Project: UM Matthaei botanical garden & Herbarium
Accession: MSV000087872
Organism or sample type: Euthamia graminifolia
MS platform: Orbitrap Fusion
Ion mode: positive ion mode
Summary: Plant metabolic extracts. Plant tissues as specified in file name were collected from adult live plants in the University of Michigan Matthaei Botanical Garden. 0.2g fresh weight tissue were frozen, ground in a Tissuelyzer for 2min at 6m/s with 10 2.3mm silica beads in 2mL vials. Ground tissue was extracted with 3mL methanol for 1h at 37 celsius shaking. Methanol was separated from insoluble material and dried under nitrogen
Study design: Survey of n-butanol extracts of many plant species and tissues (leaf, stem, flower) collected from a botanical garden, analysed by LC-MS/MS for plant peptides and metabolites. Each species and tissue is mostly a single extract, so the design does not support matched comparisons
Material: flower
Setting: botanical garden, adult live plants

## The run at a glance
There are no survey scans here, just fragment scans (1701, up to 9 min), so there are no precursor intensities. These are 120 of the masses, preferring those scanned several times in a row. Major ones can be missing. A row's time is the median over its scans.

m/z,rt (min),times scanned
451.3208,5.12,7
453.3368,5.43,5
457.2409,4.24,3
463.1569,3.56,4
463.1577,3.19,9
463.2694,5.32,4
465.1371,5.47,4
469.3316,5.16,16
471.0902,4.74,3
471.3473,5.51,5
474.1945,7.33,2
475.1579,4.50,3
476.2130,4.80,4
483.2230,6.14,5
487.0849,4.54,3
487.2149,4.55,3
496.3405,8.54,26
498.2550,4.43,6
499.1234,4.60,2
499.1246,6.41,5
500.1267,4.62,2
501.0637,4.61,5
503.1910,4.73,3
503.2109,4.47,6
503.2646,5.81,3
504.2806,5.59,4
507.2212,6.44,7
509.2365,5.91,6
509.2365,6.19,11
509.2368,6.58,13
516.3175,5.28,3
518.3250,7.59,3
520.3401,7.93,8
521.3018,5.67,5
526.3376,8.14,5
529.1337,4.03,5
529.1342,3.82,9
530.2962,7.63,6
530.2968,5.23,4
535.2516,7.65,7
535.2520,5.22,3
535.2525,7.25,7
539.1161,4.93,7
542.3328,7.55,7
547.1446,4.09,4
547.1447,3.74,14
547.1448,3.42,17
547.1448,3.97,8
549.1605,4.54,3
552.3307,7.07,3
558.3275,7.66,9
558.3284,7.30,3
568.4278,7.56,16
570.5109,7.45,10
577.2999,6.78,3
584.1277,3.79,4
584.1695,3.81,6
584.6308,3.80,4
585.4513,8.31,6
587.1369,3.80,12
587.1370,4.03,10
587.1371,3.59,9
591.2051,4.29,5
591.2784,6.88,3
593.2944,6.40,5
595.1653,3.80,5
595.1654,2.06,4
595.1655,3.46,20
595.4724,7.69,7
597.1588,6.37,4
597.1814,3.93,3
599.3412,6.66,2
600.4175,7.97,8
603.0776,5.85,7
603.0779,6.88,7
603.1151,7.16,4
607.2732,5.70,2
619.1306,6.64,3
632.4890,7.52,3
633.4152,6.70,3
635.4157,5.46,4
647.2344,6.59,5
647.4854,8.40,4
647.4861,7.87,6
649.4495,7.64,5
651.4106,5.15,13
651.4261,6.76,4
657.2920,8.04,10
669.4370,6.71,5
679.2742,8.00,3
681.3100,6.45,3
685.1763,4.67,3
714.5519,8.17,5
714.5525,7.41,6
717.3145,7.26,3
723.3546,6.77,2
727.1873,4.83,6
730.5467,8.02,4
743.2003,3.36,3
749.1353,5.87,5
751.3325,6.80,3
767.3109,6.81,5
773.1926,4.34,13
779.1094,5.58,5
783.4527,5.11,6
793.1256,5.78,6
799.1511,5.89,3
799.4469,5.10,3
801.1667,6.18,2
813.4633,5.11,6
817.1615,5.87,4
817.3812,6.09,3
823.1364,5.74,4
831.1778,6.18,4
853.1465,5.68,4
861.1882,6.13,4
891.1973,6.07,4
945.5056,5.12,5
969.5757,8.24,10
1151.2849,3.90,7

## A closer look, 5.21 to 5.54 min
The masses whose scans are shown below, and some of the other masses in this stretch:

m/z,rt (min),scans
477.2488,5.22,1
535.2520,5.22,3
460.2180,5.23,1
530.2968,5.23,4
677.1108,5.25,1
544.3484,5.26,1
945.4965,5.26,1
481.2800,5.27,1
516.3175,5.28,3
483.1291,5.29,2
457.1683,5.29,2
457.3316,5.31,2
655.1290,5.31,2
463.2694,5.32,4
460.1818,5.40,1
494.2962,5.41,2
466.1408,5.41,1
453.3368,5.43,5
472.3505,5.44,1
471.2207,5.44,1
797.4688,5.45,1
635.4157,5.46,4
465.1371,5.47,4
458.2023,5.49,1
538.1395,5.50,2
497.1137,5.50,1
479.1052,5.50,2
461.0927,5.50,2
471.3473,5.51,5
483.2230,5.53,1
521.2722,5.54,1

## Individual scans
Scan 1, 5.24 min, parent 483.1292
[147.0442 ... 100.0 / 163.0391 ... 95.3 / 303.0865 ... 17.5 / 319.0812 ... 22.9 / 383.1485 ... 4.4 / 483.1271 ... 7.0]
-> Composition C25H23O10+; not identified further.
Peak assignments:
m/z 483.1271 C25H23O10+ precursor
m/z 383.1485 C22H23O6+
m/z 319.0812 C16H15O7+
m/z 303.0865 C16H15O6+
m/z 163.0391 C9H7O3+
m/z 147.0442 C9H7O2+

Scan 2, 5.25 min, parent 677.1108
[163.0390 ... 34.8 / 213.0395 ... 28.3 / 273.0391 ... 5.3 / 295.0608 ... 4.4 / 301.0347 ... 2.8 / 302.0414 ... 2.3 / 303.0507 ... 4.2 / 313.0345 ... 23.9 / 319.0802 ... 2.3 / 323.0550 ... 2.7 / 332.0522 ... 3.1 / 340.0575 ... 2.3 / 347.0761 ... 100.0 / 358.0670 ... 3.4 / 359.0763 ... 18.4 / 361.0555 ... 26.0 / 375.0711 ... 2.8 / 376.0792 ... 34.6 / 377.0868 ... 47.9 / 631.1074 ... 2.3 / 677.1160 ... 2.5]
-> Ion formula probably C31H26NaO16+. This ion alone may not settle the call.
Peak assignments:
m/z 677.1160 C31H26NaO16+ precursor
m/z 377.0868 C18H17O9+
m/z 376.0792 C18H16O9+•
m/z 361.0555 C17H13O9+
m/z 359.0763 C18H15O8+
m/z 347.0761 C17H15O8+
m/z 313.0345 C16H9O7+
m/z 303.0507 C15H11O7+
m/z 295.0608 C17H11O5+
m/z 273.0391 C14H9O6+
m/z 213.0395 C9H9O6+
m/z 163.0390 C9H7O3+

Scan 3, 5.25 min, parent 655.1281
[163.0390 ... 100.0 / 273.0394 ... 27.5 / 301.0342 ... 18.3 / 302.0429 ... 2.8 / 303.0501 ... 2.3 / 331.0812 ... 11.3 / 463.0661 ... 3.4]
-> Ion formula probably C31H27O16+. This scan alone may not settle the call.
Peak assignments:
m/z 331.0812 C17H15O7+
m/z 301.0342 C15H9O7+
m/z 273.0394 C14H9O6+
m/z 163.0390 C9H7O3+

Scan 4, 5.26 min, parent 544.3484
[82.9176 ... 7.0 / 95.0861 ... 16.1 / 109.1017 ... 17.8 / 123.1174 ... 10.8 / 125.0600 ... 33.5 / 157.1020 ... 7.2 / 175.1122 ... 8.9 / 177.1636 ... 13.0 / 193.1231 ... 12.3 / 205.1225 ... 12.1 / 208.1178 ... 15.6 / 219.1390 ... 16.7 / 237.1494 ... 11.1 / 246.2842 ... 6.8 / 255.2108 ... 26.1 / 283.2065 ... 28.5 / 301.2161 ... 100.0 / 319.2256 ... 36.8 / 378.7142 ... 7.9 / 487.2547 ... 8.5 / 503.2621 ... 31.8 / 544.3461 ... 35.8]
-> Small ions: 125.0600 C7H9O2+, 123.1174 C9H15+, 109.1017 C8H13+, 95.0861 C7H11+. No confident formula. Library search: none.

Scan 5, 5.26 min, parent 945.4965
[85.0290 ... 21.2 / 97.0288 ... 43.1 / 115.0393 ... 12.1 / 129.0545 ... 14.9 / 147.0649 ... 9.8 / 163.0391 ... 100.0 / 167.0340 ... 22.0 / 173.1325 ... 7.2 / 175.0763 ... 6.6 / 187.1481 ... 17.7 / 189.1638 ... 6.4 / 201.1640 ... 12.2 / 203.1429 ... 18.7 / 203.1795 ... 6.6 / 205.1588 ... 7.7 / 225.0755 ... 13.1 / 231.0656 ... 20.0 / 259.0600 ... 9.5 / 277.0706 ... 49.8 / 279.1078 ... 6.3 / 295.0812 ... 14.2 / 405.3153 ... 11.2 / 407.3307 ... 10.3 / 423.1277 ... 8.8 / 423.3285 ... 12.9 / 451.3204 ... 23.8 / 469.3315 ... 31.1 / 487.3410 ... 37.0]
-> Ion formula probably C47H75O19+. What was isolated is the M+2 isotope of that ion.

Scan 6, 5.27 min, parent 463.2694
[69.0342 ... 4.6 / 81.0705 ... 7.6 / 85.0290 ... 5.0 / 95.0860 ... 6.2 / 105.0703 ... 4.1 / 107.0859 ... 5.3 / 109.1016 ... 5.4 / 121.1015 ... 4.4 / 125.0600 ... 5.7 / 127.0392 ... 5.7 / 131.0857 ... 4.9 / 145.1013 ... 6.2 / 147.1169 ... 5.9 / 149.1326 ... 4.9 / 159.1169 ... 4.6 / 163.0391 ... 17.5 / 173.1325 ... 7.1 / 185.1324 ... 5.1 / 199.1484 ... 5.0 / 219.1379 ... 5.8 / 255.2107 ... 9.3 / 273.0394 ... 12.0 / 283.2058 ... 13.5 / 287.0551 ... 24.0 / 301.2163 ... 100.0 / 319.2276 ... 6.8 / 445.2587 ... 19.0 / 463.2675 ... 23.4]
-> Composition C26H39O7+; not identified further.
Peak assignments:
m/z 463.2675 C26H39O7+ precursor
m/z 445.2587 C26H37O6+
m/z 319.2276 C20H31O3+
m/z 301.2163 C20H29O2+
m/z 283.2058 C20H27O+
m/z 255.2107 C19H27+
m/z 219.1379 C14H19O2+
m/z 199.1484 C15H19+
m/z 185.1324 C14H17+
m/z 173.1325 C13H17+
m/z 163.0391 C9H7O3+
m/z 159.1169 C12H15+
m/z 149.1326 C11H17+
m/z 147.1169 C11H15+
m/z 145.1013 C11H13+
m/z 131.0857 C10H11+
m/z 127.0392 C6H7O3+
m/z 125.0600 C7H9O2+
m/z 121.1015 C9H13+
m/z 109.1016 C8H13+
m/z 107.0859 C8H11+
m/z 105.0703 C8H9+
m/z 95.0860 C7H11+
m/z 85.0290 C4H5O2+
m/z 81.0705 C6H9+
m/z 69.0342 C4H5O+

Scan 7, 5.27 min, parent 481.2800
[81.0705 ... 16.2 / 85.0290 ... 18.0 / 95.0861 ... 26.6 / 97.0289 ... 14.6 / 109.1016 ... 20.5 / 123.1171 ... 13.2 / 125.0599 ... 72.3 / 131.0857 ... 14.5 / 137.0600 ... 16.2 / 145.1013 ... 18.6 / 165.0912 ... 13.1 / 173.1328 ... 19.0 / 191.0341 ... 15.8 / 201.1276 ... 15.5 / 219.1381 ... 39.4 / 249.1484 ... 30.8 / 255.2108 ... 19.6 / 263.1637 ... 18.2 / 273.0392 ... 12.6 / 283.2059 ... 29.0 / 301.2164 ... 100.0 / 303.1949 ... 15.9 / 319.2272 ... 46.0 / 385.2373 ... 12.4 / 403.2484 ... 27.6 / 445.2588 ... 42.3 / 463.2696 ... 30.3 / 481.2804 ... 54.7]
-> Ion formula probably C26H41O8+. This ion alone may not settle the call.
Peak assignments:
m/z 481.2804 C26H41O8+ precursor
m/z 463.2696 C26H39O7+
m/z 445.2588 C26H37O6+
m/z 403.2484 C24H35O5+
m/z 385.2373 C24H33O4+
m/z 319.2272 C20H31O3+
m/z 303.1949 C19H27O3+
m/z 301.2164 C20H29O2+
m/z 283.2059 C20H27O+
m/z 263.1637 C16H23O3+
m/z 255.2108 C19H27+
m/z 249.1484 C15H21O3+
m/z 219.1381 C14H19O2+
m/z 201.1276 C14H17O+
m/z 191.0341 C10H7O4+
m/z 173.1328 C13H17+
m/z 165.0912 C10H13O2+
m/z 145.1013 C11H13+
m/z 137.0600 C8H9O2+
m/z 131.0857 C10H11+
m/z 125.0599 C7H9O2+
m/z 123.1171 C9H15+
m/z 109.1016 C8H13+
m/z 97.0289 C5H5O2+
m/z 95.0861 C7H11+
m/z 85.0290 C4H5O2+
m/z 81.0705 C6H9+

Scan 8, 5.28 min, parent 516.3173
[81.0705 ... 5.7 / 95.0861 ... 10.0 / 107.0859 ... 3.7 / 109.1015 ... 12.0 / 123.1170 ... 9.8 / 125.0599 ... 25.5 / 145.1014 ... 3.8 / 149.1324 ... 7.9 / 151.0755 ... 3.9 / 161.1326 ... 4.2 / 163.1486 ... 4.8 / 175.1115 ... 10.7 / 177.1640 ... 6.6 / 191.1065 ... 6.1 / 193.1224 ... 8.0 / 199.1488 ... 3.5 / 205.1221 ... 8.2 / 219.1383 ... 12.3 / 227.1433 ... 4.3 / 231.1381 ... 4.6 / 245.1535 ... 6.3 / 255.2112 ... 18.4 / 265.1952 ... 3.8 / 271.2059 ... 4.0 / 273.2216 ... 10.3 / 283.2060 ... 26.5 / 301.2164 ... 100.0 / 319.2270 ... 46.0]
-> Likely formula C26H42O9 ([M+NH4]+, ion C26H46NO9+).
Peak assignments:
m/z 319.2270 C20H31O3+
m/z 283.2060 C20H27O+
m/z 273.2216 C19H29O+
m/z 255.2112 C19H27+
m/z 245.1535 C16H21O2+
m/z 231.1381 C15H19O2+
m/z 227.1433 C16H19O+
m/z 219.1383 C14H19O2+
m/z 205.1221 C13H17O2+
m/z 193.1224 C12H17O2+
m/z 191.1065 C12H15O2+
m/z 177.1640 C13H21+
m/z 175.1115 C12H15O+
m/z 163.1486 C12H19+
m/z 161.1326 C12H17+
m/z 149.1324 C11H17+
m/z 125.0599 C7H9O2+
m/z 123.1170 C9H15+
m/z 109.1015 C8H13+
m/z 95.0861 C7H11+
m/z 81.0705 C6H9+

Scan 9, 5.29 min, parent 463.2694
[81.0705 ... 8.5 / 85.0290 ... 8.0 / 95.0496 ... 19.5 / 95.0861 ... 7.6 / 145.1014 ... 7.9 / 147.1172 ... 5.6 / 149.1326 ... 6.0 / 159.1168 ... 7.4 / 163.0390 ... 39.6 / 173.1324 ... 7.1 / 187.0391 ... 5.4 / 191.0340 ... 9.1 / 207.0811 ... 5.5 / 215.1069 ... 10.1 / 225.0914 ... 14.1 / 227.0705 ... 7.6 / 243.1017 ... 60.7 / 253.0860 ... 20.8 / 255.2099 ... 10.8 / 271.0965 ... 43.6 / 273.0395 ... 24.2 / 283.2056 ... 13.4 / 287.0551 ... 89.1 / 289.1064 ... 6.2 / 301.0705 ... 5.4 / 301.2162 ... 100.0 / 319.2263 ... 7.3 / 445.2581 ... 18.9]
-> Composition C26H39O7+; not identified further.
Peak assignments:
m/z 445.2581 C26H37O6+
m/z 319.2263 C20H31O3+
m/z 301.2162 C20H29O2+
m/z 289.1064 C16H17O5+
m/z 283.2056 C20H27O+
m/z 253.0860 C16H13O3+
m/z 243.1017 C15H15O3+
m/z 227.0705 C14H11O3+
m/z 225.0914 C15H13O2+
m/z 215.1069 C14H15O2+
m/z 207.0811 C15H11O+
m/z 191.0340 C10H7O4+
m/z 187.0391 C11H7O3+
m/z 173.1324 C13H17+
m/z 163.0390 C9H7O3+
m/z 159.1168 C12H15+
m/z 149.1326 C11H17+
m/z 147.1172 C11H15+
m/z 145.1014 C11H13+
m/z 95.0861 C7H11+
m/z 95.0496 C6H7O+
m/z 85.0290 C4H5O2+
m/z 81.0705 C6H9+

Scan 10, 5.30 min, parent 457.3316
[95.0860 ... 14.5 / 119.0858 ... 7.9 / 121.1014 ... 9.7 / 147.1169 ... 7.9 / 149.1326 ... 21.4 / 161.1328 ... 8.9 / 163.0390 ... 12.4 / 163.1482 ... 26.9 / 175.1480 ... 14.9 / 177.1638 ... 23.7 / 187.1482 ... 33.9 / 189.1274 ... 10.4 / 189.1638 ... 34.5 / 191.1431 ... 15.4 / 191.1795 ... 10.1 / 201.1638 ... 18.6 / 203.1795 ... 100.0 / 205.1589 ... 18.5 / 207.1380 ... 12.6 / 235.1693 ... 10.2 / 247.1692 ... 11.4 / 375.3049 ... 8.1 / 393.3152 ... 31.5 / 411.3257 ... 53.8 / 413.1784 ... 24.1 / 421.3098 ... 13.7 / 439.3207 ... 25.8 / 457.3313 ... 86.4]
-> Likely formula C29H44O4 ([M+H]+, ion C29H45O4+).
Peak assignments:
m/z 457.3313 C29H45O4+ precursor
m/z 439.3207 C29H43O3+
m/z 421.3098 C29H41O2+
m/z 411.3257 C28H43O2+
m/z 393.3152 C28H41O+
m/z 375.3049 C28H39+
m/z 247.1692 C16H23O2+
m/z 235.1693 C15H23O2+
m/z 207.1380 C13H19O2+
m/z 205.1589 C14H21O+
m/z 203.1795 C15H23+
m/z 201.1638 C15H21+
m/z 191.1795 C14H23+
m/z 191.1431 C13H19O+
m/z 189.1638 C14H21+
m/z 189.1274 C13H17O+
m/z 187.1482 C14H19+
m/z 177.1638 C13H21+
m/z 175.1480 C13H19+
m/z 163.1482 C12H19+
m/z 163.0390 C9H7O3+
m/z 161.1328 C12H17+
m/z 149.1326 C11H17+
m/z 147.1169 C11H15+
m/z 121.1014 C9H13+
m/z 119.0858 C9H11+
m/z 95.0860 C7H11+

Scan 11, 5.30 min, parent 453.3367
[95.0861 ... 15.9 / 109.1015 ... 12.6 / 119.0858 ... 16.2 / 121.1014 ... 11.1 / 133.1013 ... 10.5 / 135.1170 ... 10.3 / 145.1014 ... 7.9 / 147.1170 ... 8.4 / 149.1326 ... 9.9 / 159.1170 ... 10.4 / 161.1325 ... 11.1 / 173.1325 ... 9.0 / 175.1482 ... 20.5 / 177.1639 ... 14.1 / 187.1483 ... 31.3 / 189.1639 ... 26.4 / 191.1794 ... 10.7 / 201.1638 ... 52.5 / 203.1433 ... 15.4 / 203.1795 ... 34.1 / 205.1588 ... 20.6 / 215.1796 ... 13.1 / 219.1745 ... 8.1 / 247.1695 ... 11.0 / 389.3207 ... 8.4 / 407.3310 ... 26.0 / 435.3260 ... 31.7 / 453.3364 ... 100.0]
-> Composition C30H45O3+; not identified further.
Peak assignments:
m/z 453.3364 C30H45O3+ precursor
m/z 435.3260 C30H43O2+
m/z 407.3310 C29H43O+
m/z 389.3207 C29H41+
m/z 247.1695 C16H23O2+
m/z 219.1745 C15H23O+
m/z 215.1796 C16H23+
m/z 205.1588 C14H21O+
m/z 203.1795 C15H23+
m/z 203.1433 C14H19O+
m/z 201.1638 C15H21+
m/z 191.1794 C14H23+
m/z 189.1639 C14H21+
m/z 187.1483 C14H19+
m/z 177.1639 C13H21+
m/z 175.1482 C13H19+
m/z 173.1325 C13H17+
m/z 161.1325 C12H17+
m/z 159.1170 C12H15+
m/z 149.1326 C11H17+
m/z 147.1170 C11H15+
m/z 145.1014 C11H13+
m/z 135.1170 C10H15+
m/z 133.1013 C10H13+
m/z 121.1014 C9H13+
m/z 119.0858 C9H11+
m/z 109.1015 C8H13+
m/z 95.0861 C7H11+

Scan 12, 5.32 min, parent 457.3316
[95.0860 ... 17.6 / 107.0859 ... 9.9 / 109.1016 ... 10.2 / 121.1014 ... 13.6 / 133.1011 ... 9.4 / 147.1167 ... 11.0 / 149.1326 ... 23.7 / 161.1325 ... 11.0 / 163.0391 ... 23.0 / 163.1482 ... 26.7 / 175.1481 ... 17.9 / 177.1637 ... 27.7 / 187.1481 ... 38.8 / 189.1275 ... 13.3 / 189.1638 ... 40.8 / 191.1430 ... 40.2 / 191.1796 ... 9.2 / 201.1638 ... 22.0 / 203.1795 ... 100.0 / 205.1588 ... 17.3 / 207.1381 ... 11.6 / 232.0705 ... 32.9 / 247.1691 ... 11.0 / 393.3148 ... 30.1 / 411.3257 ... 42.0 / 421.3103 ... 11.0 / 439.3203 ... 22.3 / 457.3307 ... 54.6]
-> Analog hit: Maslinic acid | CC1(C)CCC2(C(=O)O)CCC3(C)C(=CCC4C5(C)CC(O)C(O)C(C)(C)C5CCC43C)C2C1 | [M+H]+ | delta -16.0313 | -CH4. Ion C29H45O4+, neutral C29H44O4. The scaffold is a hypothesis.
Peak assignments:
m/z 457.3307 C29H45O4+ precursor
m/z 421.3103 C29H41O2+
m/z 411.3257 C28H43O2+
m/z 393.3148 C28H41O+
m/z 205.1588 C14H21O+
m/z 203.1795 C15H23+
m/z 201.1638 C15H21+
m/z 191.1796 C14H23+
m/z 191.1430 C13H19O+
m/z 189.1638 C14H21+
m/z 189.1275 C13H17O+
m/z 187.1481 C14H19+
m/z 177.1637 C13H21+
m/z 175.1481 C13H19+
m/z 163.1482 C12H19+
m/z 161.1325 C12H17+
m/z 149.1326 C11H17+
m/z 147.1167 C11H15+
m/z 133.1011 C10H13+
m/z 121.1014 C9H13+
m/z 109.1016 C8H13+
m/z 107.0859 C8H11+
m/z 95.0860 C7H11+

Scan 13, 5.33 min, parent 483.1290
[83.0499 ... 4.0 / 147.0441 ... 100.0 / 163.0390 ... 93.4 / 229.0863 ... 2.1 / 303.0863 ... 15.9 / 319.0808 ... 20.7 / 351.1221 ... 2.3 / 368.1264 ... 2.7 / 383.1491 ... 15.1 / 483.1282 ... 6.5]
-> Composition C25H23O10+; not identified further.
Peak assignments:
m/z 483.1282 C25H23O10+ precursor
m/z 383.1491 C22H23O6+
m/z 319.0808 C16H15O7+
m/z 303.0863 C16H15O6+
m/z 163.0390 C9H7O3+
m/z 147.0441 C9H7O2+
m/z 83.0499 C5H7O+

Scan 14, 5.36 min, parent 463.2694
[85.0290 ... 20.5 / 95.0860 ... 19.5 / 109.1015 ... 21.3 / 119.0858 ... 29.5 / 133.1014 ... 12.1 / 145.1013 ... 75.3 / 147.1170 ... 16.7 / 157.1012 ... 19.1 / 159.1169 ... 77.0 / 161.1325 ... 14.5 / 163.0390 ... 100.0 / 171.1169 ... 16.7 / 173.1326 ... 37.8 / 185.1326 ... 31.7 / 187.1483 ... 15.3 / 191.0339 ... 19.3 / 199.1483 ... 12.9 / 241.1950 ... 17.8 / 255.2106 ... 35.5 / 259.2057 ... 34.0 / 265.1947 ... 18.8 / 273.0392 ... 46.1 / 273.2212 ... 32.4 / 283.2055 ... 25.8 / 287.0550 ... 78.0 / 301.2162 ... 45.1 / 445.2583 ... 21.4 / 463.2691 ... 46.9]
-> Composition C26H39O7+; not identified further.
Peak assignments:
m/z 463.2691 C26H39O7+ precursor
m/z 445.2583 C26H37O6+
m/z 301.2162 C20H29O2+
m/z 283.2055 C20H27O+
m/z 273.2212 C19H29O+
m/z 265.1947 C20H25+
m/z 259.2057 C18H27O+
m/z 255.2106 C19H27+
m/z 241.1950 C18H25+
m/z 199.1483 C15H19+
m/z 191.0339 C10H7O4+
m/z 187.1483 C14H19+
m/z 185.1326 C14H17+
m/z 173.1326 C13H17+
m/z 171.1169 C13H15+
m/z 163.0390 C9H7O3+
m/z 161.1325 C12H17+
m/z 159.1169 C12H15+
m/z 157.1012 C12H13+
m/z 147.1170 C11H15+
m/z 145.1013 C11H13+
m/z 133.1014 C10H13+
m/z 119.0858 C9H11+
m/z 109.1015 C8H13+
m/z 95.0860 C7H11+
m/z 85.0290 C4H5O2+

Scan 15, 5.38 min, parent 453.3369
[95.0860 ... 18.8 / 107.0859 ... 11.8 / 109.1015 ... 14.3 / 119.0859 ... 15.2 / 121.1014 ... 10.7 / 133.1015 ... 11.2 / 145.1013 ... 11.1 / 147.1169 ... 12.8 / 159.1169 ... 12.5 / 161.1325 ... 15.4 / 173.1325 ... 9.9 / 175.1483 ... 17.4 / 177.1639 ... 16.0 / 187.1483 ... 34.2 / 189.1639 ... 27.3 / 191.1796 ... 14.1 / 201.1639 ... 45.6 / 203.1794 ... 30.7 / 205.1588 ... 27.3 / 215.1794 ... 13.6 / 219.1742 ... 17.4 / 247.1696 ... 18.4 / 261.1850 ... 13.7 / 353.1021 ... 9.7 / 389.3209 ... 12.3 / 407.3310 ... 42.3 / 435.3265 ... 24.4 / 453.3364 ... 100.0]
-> Composition C30H45O3+; not identified further.
Peak assignments:
m/z 453.3364 C30H45O3+ precursor
m/z 435.3265 C30H43O2+
m/z 407.3310 C29H43O+
m/z 389.3209 C29H41+
m/z 261.1850 C17H25O2+
m/z 247.1696 C16H23O2+
m/z 219.1742 C15H23O+
m/z 215.1794 C16H23+
m/z 205.1588 C14H21O+
m/z 203.1794 C15H23+
m/z 201.1639 C15H21+
m/z 191.1796 C14H23+
m/z 189.1639 C14H21+
m/z 187.1483 C14H19+
m/z 177.1639 C13H21+
m/z 175.1483 C13H19+
m/z 173.1325 C13H17+
m/z 161.1325 C12H17+
m/z 159.1169 C12H15+
m/z 147.1169 C11H15+
m/z 145.1013 C11H13+
m/z 133.1015 C10H13+
m/z 121.1014 C9H13+
m/z 119.0859 C9H11+
m/z 109.1015 C8H13+
m/z 107.0859 C8H11+
m/z 95.0860 C7H11+

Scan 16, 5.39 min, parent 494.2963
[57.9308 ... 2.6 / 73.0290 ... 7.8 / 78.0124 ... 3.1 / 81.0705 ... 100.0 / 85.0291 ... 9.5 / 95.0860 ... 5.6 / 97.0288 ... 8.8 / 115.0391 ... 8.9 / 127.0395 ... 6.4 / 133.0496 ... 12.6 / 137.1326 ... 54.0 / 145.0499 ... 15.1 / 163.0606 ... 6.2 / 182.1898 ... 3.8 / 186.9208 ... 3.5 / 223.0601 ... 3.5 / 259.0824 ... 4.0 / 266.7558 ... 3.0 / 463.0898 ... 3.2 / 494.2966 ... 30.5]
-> Likely formula C23H40O10 ([M+NH4]+, ion C23H44NO10+).
Peak assignments:
m/z 494.2966 C23H44NO10+ precursor
m/z 163.0606 C6H11O5+
m/z 145.0499 C6H9O4+
m/z 137.1326 C10H17+
m/z 133.0496 C5H9O4+
m/z 127.0395 C6H7O3+
m/z 115.0391 C5H7O3+
m/z 97.0288 C5H5O2+
m/z 95.0860 C7H11+
m/z 85.0291 C4H5O2+
m/z 81.0705 C6H9+
m/z 73.0290 C3H5O2+

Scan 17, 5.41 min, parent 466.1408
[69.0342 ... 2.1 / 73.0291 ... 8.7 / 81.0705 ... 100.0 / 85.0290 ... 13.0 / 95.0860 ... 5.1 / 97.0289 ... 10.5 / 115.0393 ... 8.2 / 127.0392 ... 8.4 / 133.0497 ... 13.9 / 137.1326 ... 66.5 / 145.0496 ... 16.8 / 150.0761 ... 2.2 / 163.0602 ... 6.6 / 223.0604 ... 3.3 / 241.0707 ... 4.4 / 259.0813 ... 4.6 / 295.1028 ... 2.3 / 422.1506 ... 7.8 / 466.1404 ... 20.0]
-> Formula candidates: C14H28NO16+, score 0.71. Top candidate: [M+NH4]+ of C14H24O16. Assuming C14H28NO16+: fragments: 422.1506 C13H28NO14+, 259.0813 C11H15O7+, 241.0707 C11H13O6+, 163.0602 C6H11O5+, 145.0496 C6H9O4+, 137.1326 C10H17+, 133.0497 C5H9O4+, 127.0392 C6H7O3+, 115.0393 C5H7O3+, 97.0289 C5H5O2+, 95.0860 C7H11+, 85.0290 C4H5O2+, 81.0705 C6H9+, 73.0291 C3H5O2+. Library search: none.

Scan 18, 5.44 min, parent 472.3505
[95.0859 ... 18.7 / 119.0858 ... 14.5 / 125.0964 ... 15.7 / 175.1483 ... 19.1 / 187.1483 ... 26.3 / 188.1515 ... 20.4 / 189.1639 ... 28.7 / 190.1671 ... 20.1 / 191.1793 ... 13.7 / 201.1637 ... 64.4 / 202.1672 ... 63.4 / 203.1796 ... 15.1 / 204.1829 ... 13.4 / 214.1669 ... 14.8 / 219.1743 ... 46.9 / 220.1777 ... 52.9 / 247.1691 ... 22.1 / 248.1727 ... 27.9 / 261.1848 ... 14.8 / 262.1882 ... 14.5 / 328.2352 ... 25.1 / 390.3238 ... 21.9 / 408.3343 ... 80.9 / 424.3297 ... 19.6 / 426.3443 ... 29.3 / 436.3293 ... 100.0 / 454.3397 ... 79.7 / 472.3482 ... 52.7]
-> Composition C30H47O4+; not identified further. What was isolated is the M+1 isotope of that ion.

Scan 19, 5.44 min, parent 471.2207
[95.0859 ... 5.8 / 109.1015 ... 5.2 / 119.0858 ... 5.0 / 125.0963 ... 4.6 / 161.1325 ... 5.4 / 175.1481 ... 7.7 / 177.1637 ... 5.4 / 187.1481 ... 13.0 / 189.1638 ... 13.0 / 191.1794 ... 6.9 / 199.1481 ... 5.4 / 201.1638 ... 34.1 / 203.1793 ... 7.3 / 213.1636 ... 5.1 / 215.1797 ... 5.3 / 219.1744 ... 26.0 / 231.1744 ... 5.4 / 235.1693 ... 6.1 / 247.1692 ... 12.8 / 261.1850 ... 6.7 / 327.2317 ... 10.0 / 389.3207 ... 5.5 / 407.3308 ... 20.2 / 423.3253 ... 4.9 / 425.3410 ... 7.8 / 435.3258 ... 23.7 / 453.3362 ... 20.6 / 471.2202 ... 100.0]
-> Likely formula C21H36O10 ([M+Na]+, ion C21H36NaO10+). This scan alone may not settle the call.
Chance of each structure for C21H36O10 [M+Na]+:
Linalyl beta-vicianoside, C=CC(C)(CCC=C(C)C)OC1OC(COC2OCC(O)C(O)C2O)C(O)C(O)C1O 28%
C=CC(C)(CCC=C(C)C)OC1OC(COC2OC(CO)C(O)C2O)C(O)C(O)C1O 9%
CC(C)=CCCC(C)=CCOC1OC(COC2OC(CO)C(O)C2O)C(O)C(O)C1O 5%
C=CC(C)(CCC=C(C)C)OC1OC(COC2OCC(O)(CO)C2O)C(O)C(O)C1O 3%
other 55%
Peak assignments:
m/z 471.2202 C21H36NaO10+ precursor
m/z 261.1850 C17H25O2+
m/z 247.1692 C16H23O2+
m/z 235.1693 C15H23O2+
m/z 231.1744 C16H23O+
m/z 219.1744 C15H23O+
m/z 215.1797 C16H23+
m/z 213.1636 C16H21+
m/z 203.1793 C15H23+
m/z 201.1638 C15H21+
m/z 199.1481 C15H19+
m/z 191.1794 C14H23+
m/z 189.1638 C14H21+
m/z 187.1481 C14H19+
m/z 177.1637 C13H21+
m/z 175.1481 C13H19+
m/z 161.1325 C12H17+
m/z 125.0963 C8H13O+
m/z 119.0858 C9H11+
m/z 109.1015 C8H13+
m/z 95.0859 C7H11+

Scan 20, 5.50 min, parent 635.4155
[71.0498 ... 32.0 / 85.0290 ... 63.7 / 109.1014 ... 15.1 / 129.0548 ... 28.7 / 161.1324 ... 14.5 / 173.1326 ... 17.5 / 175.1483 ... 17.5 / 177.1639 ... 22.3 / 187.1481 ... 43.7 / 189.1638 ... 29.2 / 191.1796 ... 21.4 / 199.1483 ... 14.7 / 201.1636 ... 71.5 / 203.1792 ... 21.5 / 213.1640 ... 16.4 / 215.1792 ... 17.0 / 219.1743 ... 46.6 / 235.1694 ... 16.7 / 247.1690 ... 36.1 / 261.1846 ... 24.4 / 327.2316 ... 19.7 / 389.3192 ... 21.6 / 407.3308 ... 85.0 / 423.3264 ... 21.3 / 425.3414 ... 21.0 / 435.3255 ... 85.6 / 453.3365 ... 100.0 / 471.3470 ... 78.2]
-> Likely formula C36H58O9 ([M+H]+, ion C36H59O9+).
Chance of each structure for C36H58O9 [M+H]+:
CC1OC(OC2C(O)CC3(C)C(CCC4(C)C3CC=C3C5CC(C)(C)CCC5(C(=O)O)CCC34C)C2(C)CO)C(O)C(O)C1O (in silico) 11%
other 89%
Peak assignments:
m/z 471.3470 C30H47O4+
m/z 453.3365 C30H45O3+
m/z 425.3414 C29H45O2+
m/z 423.3264 C29H43O2+
m/z 407.3308 C29H43O+
m/z 327.2316 C22H31O2+
m/z 261.1846 C17H25O2+
m/z 247.1690 C16H23O2+
m/z 235.1694 C15H23O2+
m/z 219.1743 C15H23O+
m/z 215.1792 C16H23+
m/z 213.1640 C16H21+
m/z 203.1792 C15H23+
m/z 201.1636 C15H21+
m/z 199.1483 C15H19+
m/z 191.1796 C14H23+
m/z 189.1638 C14H21+
m/z 187.1481 C14H19+
m/z 177.1639 C13H21+
m/z 175.1483 C13H19+
m/z 173.1326 C13H17+
m/z 161.1324 C12H17+
m/z 129.0548 C6H9O3+
m/z 109.1014 C8H13+
m/z 85.0290 C4H5O2+
m/z 71.0498 C4H7O+

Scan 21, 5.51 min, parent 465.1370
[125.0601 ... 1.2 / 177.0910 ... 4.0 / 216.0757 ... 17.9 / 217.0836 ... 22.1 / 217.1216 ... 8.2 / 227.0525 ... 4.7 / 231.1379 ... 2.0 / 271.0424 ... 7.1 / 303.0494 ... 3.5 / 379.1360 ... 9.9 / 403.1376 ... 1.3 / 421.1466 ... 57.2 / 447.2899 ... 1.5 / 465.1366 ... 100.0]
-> Likely formula C20H26O11 ([M+Na]+, ion C20H26NaO11+).
Chance of each structure for C20H26O11 [M+Na]+:
CC=Cc1cc(OC)c(OC2OC(COC(=O)CC(=O)O)C(O)C(O)C2O)c(OC)c1 (in silico) 18%
other 82%
Peak assignments:
m/z 465.1366 C20H26NaO11+ precursor
m/z 421.1466 C19H26NaO9+
m/z 379.1360 C17H24NaO8+
m/z 271.0424 C9H12NaO8+
m/z 227.0525 C8H12NaO6+
m/z 217.1216 C14H17O2+
m/z 217.0836 C11H14NaO3+
m/z 216.0757 C11H13NaO3+•
m/z 177.0910 C11H13O2+

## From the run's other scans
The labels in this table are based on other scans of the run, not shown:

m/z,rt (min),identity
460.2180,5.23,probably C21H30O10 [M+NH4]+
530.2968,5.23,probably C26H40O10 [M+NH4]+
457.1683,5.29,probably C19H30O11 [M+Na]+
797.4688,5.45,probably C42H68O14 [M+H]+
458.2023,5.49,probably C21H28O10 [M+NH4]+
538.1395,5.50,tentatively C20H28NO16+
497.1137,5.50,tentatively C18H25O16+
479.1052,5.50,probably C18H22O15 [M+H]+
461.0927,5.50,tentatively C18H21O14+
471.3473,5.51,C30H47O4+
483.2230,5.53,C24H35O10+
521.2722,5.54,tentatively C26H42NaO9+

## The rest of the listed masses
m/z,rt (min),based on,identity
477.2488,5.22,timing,probably [M+H-2H2O]+ of the molecule that gives 530.2968 (C26H40O10)
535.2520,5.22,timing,probably [M+Na]+ of the molecule that gives 530.2968 (C26H40O10)
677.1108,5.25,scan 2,tentatively C31H26NaO16+
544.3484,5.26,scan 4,no label
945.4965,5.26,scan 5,perhaps an isotope peak of C47H75O19+
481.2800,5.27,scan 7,tentatively C26H41O8+
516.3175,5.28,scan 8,probably C26H42O9 [M+NH4]+
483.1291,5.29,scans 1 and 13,C25H23O10+
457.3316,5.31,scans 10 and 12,probably C29H44O4 [M+H]+
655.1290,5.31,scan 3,tentatively C31H27O16+
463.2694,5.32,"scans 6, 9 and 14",C26H39O7+
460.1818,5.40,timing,probably [M+NH4]+ of the molecule that gives 465.1371 (C20H26O11)
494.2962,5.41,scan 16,probably C23H40O10 [M+NH4]+
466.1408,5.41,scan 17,no label
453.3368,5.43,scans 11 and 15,C30H45O3+
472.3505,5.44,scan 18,perhaps an isotope peak of C30H47O4+
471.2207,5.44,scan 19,probably C21H36O10 [M+Na]+
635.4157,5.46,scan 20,probably C36H58O9 [M+H]+
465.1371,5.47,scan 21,probably C20H26O11 [M+Na]+

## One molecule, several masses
- At 5.23 min, 3 masses probably come from one molecule, C26H40O10: 530.2968 [M+NH4]+, 535.2520 [M+Na]+ and 477.2488 [M+H-2H2O]+.
- At 5.47 min, 2 masses probably come from one molecule, C20H26O11: 465.1371 [M+Na]+ and 460.1818 [M+NH4]+.